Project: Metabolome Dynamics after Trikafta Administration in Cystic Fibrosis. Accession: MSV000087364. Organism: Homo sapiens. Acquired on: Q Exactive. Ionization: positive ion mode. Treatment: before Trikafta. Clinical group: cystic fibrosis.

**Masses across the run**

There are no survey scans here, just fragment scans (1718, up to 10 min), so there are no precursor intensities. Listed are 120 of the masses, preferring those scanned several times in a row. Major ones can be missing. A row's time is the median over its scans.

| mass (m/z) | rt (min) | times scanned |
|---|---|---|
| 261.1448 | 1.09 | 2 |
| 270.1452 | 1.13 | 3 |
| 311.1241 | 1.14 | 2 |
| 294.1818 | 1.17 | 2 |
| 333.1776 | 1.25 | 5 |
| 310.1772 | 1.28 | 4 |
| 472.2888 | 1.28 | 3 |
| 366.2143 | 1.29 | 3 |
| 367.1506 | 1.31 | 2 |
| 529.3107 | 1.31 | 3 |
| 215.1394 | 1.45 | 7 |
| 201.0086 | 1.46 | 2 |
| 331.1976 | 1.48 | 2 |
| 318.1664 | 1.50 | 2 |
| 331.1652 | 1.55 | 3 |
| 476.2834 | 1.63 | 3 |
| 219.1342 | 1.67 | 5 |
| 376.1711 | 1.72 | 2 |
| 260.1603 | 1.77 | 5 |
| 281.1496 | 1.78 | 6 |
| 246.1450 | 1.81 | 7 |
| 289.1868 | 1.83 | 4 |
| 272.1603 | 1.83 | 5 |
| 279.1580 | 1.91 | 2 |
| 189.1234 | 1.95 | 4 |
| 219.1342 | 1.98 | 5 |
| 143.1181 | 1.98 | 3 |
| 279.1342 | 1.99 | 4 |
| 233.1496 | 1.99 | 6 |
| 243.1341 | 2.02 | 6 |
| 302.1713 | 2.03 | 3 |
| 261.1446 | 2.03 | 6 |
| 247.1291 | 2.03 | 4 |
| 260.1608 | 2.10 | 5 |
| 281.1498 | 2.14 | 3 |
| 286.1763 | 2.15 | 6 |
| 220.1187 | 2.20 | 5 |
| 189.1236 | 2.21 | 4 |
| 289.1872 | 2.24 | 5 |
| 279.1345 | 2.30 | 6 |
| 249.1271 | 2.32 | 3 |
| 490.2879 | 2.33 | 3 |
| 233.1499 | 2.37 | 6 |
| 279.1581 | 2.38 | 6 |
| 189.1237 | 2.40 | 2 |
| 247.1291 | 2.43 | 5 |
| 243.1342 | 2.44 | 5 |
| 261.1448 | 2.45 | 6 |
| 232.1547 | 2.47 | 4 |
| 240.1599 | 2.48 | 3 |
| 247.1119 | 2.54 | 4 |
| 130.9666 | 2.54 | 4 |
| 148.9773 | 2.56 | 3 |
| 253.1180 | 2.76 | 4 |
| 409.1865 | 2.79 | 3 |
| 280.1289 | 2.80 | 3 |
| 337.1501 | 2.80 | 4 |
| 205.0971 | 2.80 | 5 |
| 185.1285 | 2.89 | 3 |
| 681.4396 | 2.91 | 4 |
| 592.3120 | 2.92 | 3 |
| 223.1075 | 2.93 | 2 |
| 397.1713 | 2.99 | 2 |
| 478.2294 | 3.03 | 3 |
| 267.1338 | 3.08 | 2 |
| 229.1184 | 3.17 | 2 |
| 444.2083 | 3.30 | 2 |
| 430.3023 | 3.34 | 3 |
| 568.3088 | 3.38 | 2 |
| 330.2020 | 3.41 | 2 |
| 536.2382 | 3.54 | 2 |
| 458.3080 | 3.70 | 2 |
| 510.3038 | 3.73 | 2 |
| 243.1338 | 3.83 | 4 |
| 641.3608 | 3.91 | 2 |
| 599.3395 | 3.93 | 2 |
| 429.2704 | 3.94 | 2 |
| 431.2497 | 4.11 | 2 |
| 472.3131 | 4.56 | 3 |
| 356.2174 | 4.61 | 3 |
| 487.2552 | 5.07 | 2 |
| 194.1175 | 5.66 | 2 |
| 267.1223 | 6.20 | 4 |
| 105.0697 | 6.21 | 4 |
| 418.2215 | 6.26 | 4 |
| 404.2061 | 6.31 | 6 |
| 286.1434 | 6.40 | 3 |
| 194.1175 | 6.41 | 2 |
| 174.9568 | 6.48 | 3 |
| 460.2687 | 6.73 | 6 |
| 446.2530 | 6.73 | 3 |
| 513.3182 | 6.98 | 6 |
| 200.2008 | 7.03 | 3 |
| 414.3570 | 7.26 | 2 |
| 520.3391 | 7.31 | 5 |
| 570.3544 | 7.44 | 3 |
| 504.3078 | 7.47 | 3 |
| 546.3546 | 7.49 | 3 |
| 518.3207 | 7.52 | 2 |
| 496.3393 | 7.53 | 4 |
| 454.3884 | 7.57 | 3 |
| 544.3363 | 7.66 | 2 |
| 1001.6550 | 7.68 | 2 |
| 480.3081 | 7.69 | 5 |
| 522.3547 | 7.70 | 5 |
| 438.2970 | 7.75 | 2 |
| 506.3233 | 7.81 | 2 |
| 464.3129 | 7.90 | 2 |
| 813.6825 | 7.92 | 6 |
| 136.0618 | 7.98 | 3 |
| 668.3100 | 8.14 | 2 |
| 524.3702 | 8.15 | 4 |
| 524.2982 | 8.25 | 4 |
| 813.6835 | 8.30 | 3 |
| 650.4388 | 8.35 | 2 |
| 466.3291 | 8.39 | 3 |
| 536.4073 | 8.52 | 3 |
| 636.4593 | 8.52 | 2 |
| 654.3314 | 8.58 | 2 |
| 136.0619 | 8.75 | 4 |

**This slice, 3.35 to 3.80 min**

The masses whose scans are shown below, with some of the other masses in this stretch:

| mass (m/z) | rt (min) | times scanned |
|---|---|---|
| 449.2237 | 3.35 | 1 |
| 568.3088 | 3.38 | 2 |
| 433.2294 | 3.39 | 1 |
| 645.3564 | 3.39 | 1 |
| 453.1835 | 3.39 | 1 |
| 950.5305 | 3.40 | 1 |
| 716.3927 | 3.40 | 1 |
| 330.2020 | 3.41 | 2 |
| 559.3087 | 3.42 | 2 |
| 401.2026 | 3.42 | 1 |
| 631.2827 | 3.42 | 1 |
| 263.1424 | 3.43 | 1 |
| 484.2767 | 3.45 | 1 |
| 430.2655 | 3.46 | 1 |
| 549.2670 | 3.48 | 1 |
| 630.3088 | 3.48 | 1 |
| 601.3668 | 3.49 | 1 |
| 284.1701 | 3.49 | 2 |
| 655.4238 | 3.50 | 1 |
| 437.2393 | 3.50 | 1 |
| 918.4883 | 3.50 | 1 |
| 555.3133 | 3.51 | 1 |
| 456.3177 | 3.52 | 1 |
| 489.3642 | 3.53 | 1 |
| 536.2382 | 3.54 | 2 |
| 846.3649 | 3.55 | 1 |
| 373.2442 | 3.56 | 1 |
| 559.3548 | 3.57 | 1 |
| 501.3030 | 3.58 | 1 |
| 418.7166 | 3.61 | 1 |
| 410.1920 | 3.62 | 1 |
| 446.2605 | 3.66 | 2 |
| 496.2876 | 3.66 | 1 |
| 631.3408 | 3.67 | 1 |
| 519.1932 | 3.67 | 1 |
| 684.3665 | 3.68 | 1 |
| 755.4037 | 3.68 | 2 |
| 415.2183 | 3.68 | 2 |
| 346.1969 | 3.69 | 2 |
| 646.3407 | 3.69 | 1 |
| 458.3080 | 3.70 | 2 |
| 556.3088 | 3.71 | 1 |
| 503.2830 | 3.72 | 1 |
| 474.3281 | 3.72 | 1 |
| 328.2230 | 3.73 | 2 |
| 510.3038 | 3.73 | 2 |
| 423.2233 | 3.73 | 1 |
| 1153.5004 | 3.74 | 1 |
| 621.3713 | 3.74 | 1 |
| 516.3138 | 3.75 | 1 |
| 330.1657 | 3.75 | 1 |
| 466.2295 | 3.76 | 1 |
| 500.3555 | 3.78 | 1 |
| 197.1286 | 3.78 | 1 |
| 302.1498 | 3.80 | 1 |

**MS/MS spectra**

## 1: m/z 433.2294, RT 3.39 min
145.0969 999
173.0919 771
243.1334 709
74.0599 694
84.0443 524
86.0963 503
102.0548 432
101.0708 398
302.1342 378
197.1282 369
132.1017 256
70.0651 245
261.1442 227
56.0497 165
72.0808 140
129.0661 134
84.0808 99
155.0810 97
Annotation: Ion C18H33N4O8+, likely [M+H]+ of C18H32N4O8; structure open. (p = 0.99)

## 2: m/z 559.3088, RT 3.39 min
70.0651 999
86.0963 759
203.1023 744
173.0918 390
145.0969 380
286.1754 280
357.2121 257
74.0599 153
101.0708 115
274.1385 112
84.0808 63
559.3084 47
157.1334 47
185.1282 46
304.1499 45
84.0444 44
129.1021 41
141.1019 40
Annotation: Ion C24H43N6O9+, likely [M+H]+ of C24H42N6O9; structure open. (p = 0.97). Likely class: Polypeptides.
Possible structures for C24H42N6O9 [M+H]+ (probability):
- CC(C)CC(NC(=O)C(C)NC(=O)C(N)C(C)O)C(=O)NC(C)C(=O)N1CCCC1C(=O)NC(CO)C(=O)O (in silico), p=0.11
- none of these, p=0.89

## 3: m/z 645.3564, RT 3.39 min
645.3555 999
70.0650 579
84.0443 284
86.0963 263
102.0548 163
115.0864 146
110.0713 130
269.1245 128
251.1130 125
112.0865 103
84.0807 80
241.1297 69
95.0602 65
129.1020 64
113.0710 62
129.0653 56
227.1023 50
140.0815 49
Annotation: Ion C27H49N8O10+, likely [M+H]+ of C27H48N8O10; structure open. (p = 0.97) Likely class: Polypeptides.

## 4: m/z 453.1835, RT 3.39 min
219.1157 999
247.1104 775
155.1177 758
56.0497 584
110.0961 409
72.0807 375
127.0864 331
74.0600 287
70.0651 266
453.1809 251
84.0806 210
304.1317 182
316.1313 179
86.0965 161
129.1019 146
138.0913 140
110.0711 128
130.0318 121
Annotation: Ion C17H33N4O6S2+, likely [M+H]+ of C17H32N4O6S2; structure open. (p = 0.80).
Possible structures for C17H32N4O6S2 [M+H]+ (probability):
- CSCCC(NC(=O)CNC(=O)C(NC(=O)C(N)CCS(C)=O)C(C)C)C(=O)O (in silico), p=0.11
- none of these, p=0.89

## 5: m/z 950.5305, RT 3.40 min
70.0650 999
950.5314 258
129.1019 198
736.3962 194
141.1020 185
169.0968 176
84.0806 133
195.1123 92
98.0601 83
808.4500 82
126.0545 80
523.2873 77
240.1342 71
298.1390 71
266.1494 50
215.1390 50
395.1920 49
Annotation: Ion C43H72N11O13+, likely [M+H]+ of C43H71N11O13; structure open. (p = 0.78) Likely class: Polypeptides.

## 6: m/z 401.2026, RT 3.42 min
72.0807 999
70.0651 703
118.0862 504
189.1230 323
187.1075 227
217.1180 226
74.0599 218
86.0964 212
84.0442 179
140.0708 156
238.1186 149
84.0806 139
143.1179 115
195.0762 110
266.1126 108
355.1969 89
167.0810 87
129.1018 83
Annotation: Ion formula C17H29N4O7+; adduct and structure open. (p = 0.96)

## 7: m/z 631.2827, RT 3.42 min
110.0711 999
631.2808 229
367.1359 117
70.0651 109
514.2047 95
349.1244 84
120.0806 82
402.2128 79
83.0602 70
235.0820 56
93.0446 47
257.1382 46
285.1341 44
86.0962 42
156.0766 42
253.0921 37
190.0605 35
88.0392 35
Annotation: Ion C28H39N8O9+, likely [M+H]+ of C28H38N8O9; structure open. (p = 0.99). Likely class: Polypeptides.
Possible structures for C28H38N8O9 [M+H]+ (probability):
- CC(C)C(NC(=O)C(Cc1ccccc1)NC(=O)C(Cc1cnc[nH]1)NC(=O)C(CC(=O)O)NC(=O)C(N)CC(N)=O)C(=O)O (in silico), p=0.21
- none of these, p=0.79

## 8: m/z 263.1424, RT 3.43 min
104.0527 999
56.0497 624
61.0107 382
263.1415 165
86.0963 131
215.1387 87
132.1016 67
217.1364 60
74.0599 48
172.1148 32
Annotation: Ion C11H23N2O3S+, likely [M+H]+ of C11H22N2O3S; structure open. (p = 1.00). Likely class: Carboxylic acids and derivatives.
Possible structures for C11H22N2O3S [M+H]+ (probability):
- methionylisoleucine, CCC(C)C(NC(=O)C(N)CCSC)C(=O)O, p=0.42
- Met-Leu, CSCCC(N)C(=O)NC(CC(C)C)C(=O)O, p=0.17
- none of these, p=0.41

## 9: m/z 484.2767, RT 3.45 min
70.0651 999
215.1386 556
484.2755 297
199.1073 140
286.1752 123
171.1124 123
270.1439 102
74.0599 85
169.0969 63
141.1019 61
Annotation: Ion C22H38N5O7+, likely [M+H]+ of C22H37N5O7; structure open. (p = 0.97). Likely class: Polypeptides.
Possible structures for C22H37N5O7 [M+H]+ (probability):
- CC(NC(=O)C1CCCN1C(=O)C(N)C(C)O)C(=O)N1CCCC1C(=O)NC(C(=O)O)C(C)C (in silico), p=0.22
- none of these, p=0.78

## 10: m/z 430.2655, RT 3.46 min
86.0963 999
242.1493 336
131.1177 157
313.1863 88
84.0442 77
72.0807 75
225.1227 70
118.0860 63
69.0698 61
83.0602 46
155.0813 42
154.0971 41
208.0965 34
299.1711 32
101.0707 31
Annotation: Ion C19H36N5O6+, likely [M+H]+ of C19H35N5O6; structure open. (p = 0.98). Likely class: Carboxylic acids and derivatives.
Possible structures for C19H35N5O6 [M+H]+ (probability):
- CC(C)CC(N)C(=O)NC(CCC(N)=O)C(=O)NC(C)C(=O)NC(C(=O)O)C(C)C, p=0.24
- CCC(C)C(N)C(=O)NC(CCC(N)=O)C(=O)NC(C)C(=O)NC(C(=O)O)C(C)C (in silico), p=0.15
- none of these, p=0.61

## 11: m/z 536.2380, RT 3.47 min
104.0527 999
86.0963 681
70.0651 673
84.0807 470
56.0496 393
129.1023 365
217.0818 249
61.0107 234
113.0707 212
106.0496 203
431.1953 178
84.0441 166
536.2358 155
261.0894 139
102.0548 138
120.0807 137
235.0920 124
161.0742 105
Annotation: Ion C21H38N5O9S+, likely [M+H]+ of C21H37N5O9S; structure open. (p = 0.88). Likely class: Carboxylic acids and derivatives. This scan alone may not settle the call.
Possible structures for C21H37N5O9S [M+H]+ (probability):
- CSCCC(NC(=O)C(C)NC(=O)C(N)C(C)O)C(=O)NC(CC(=O)O)C(=O)NC(C(=O)O)C(C)C (in silico), p=0.12
- none of these, p=0.88

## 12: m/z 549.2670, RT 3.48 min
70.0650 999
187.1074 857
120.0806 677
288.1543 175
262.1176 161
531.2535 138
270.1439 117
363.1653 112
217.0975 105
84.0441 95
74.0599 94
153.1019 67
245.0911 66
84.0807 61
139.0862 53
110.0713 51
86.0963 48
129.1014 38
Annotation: Ion C25H37N6O8+, likely [M+H]+ of C25H36N6O8; structure open. (p = 0.98). Likely class: Polypeptides.
Possible structures for C25H36N6O8 [M+H]+ (probability):
- CC(NC(=O)C1CCCN1C(=O)C(NC(=O)C(CC(N)=O)NC(=O)C(N)Cc1ccccc1)C(C)O)C(=O)O (in silico), p=0.15
- none of these, p=0.85

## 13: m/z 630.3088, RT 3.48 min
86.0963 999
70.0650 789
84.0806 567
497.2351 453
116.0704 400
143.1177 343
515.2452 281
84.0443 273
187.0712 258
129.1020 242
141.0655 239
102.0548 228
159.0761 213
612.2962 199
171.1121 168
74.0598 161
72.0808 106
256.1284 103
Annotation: Ion C26H44N7O11+, likely [M+H]+ of C26H43N7O11; structure open. (p = 0.94)

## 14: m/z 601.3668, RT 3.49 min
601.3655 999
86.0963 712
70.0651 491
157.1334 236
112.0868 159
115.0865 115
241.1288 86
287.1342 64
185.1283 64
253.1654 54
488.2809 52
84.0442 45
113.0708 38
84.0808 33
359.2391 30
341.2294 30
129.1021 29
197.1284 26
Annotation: Ion C26H49N8O8+, likely [M+H]+ of C26H48N8O8; structure open. (p = 0.99)

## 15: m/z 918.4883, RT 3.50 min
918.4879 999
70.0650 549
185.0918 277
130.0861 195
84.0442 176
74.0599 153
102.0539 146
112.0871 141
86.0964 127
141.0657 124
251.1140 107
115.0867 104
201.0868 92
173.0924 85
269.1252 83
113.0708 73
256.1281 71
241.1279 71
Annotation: Ion formula probably C38H68N11O15+. (p = 0.56)

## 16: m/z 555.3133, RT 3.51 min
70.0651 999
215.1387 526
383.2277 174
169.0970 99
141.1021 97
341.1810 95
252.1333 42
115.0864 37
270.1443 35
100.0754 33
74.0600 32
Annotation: Ion C25H43N6O8+, likely [M+H]+ of C25H42N6O8; structure open. (p = 0.90)

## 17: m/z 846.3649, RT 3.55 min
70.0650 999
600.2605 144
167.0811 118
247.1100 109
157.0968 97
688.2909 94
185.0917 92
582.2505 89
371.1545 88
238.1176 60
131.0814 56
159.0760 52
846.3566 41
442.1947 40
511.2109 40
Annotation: Low-mass fragments fit 159.0760 C6H11N2O3+, 131.0814 C5H11N2O2+, 70.0650 C4H8N+. Often a marker: 70.0650 (proline immonium); isomers are possible.

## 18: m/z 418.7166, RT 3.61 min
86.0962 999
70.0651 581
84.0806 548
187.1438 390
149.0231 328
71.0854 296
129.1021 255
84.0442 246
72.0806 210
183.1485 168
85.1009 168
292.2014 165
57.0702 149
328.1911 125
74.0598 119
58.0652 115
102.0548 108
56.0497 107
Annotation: Low-mass fragments fit 86.0962 C5H12N+, 84.0806 C5H10N+, 84.0442 C4H6NO+, 71.0854 C5H11+, 70.0651 C4H8N+. Often a marker: 86.0962 (leucine or isoleucine immonium), 84.0806 (lysine or pipecolate immonium), 84.0442 (glutamate or glutamine fragment); isomers are possible.

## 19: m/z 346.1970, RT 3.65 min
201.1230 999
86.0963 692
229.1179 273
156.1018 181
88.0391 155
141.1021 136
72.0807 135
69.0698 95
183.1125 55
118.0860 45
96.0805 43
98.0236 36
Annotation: Tentatively Asp-Leu-Val, CC(C)CC(NC(=O)C(N)CC(=O)O)C(=O)NC(C(=O)O)C(C)C or a related isomer (C15H27N3O6, [M+H]+). (p = 0.52).
Possible structures for C15H27N3O6 [M+H]+ (probability):
- Asp-Leu-Val, CC(C)CC(NC(=O)C(N)CC(=O)O)C(=O)NC(C(=O)O)C(C)C, p=0.08
- Asp-Ile-Val, CCC(C)C(NC(=O)C(N)CC(=O)O)C(=O)NC(C(=O)O)C(C)C, p=0.07
- none of these, p=0.85

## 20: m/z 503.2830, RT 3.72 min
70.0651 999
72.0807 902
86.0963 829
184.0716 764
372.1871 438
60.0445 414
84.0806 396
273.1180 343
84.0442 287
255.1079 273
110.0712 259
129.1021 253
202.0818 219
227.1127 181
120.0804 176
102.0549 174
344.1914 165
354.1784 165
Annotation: Low-mass fragments fit 86.0963 C5H12N+, 84.0806 C5H10N+, 72.0807 C4H10N+, 70.0651 C4H8N+, 60.0445 C2H6NO+. Often a marker: 84.0806 (lysine or pipecolate immonium), 70.0651 (proline immonium); isomers are possible.

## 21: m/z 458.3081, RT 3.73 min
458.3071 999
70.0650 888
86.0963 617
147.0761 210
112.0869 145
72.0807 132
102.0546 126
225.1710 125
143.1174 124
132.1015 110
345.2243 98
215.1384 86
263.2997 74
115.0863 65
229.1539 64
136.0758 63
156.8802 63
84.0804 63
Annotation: Ion formula probably C20H40N7O5+. (p = 0.72)

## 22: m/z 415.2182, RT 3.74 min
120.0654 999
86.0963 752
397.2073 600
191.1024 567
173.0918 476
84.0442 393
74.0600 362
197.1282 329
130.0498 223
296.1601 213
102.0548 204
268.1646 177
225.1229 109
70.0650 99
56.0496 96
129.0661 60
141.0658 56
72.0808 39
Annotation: Ion C18H31N4O7+, likely [M+H]+ of C18H30N4O7; structure open. (p = 0.90) Likely class: Polypeptides.

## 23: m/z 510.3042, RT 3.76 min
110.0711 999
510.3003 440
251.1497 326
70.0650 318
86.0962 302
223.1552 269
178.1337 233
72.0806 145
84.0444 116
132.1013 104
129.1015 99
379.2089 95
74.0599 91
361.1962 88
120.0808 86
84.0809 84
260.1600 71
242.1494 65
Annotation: Ion C23H40N7O6+, likely [M+H]+ of C23H39N7O6; structure open. (p = 0.74)

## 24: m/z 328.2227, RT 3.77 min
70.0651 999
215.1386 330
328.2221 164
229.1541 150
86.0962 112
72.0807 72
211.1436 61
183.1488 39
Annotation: Ion C16H30N3O4+, likely [M+H]+ of C16H29N3O4; structure open. (p = 0.99).
Possible structures for C16H29N3O4 [M+H]+ (probability):
- Ile-Pro-Val, CCC(C)C(N)C(=O)N1CCCC1C(=O)NC(C(=O)O)C(C)C, p=0.28
- Leu-Pro-Val, CC(C)CC(N)C(=O)N1CCCC1C(=O)NC(C(=O)O)C(C)C, p=0.10
- CCC(C)C(NC(=O)C1CCCN1C(=O)C(N)C(C)C)C(=O)O, p=0.03
- none of these, p=0.59

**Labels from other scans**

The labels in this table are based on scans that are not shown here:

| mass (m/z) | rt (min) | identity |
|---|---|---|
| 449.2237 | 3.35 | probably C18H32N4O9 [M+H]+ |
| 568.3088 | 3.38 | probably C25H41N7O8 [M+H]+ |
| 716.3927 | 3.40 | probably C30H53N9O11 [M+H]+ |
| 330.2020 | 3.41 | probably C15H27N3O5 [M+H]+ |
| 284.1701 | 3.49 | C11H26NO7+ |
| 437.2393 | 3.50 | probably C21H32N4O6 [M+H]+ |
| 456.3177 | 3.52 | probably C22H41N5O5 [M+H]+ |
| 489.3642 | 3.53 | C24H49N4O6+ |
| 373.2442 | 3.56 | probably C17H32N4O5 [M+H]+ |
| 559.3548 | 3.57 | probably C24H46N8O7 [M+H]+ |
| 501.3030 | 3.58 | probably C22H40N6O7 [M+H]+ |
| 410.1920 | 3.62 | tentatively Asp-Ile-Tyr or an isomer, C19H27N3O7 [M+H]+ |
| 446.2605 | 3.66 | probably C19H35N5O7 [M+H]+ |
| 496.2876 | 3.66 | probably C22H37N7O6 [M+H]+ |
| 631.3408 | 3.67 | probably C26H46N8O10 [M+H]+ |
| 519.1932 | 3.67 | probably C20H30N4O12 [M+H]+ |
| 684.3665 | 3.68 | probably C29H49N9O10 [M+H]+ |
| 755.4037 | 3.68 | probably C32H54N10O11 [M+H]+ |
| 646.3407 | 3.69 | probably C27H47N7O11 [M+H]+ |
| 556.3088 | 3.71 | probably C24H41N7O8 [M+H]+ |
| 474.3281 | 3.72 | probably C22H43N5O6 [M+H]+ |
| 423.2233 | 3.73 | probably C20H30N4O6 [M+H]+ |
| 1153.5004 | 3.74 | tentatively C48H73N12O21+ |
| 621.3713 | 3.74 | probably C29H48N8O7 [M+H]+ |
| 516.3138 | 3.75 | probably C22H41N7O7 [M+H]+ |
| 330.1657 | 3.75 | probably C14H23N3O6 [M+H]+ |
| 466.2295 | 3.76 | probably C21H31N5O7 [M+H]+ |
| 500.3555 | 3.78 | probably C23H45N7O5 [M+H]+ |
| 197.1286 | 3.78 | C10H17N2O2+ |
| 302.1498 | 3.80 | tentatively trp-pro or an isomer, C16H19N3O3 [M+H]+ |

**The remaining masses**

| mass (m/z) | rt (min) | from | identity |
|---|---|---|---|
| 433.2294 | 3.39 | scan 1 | probably C18H32N4O8 [M+H]+ |
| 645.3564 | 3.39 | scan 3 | probably C27H48N8O10 [M+H]+ |
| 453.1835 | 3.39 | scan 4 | probably C17H32N4O6S2 [M+H]+ |
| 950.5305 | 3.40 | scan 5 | probably C43H71N11O13 [M+H]+ |
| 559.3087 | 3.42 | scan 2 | probably C24H42N6O9 [M+H]+ |
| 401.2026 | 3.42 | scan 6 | C17H29N4O7+ |
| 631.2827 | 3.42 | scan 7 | probably C28H38N8O9 [M+H]+ |
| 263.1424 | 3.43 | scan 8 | probably C11H22N2O3S [M+H]+ |
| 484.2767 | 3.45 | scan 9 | probably C22H37N5O7 [M+H]+ |
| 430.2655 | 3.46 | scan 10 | probably C19H35N5O6 [M+H]+ |
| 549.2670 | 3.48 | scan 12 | probably C25H36N6O8 [M+H]+ |
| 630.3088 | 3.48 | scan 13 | probably C26H43N7O11 [M+H]+ |
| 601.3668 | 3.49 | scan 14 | probably C26H48N8O8 [M+H]+ |
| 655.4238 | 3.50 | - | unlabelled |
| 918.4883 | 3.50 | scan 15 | tentatively C38H68N11O15+ |
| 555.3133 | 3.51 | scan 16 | probably C25H42N6O8 [M+H]+ |
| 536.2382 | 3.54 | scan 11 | probably C21H37N5O9S [M+H]+ |
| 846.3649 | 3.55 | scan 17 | unlabelled |
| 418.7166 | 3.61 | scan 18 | unlabelled |
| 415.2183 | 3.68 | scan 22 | probably C18H30N4O7 [M+H]+ |
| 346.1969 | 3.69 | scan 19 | tentatively Asp-Leu-Val or an isomer, C15H27N3O6 [M+H]+ |
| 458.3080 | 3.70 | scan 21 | tentatively C20H40N7O5+ |
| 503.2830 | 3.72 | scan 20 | unlabelled |
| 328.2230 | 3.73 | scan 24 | probably C16H29N3O4 [M+H]+ |
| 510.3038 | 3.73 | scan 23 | probably C23H39N7O6 [M+H]+ |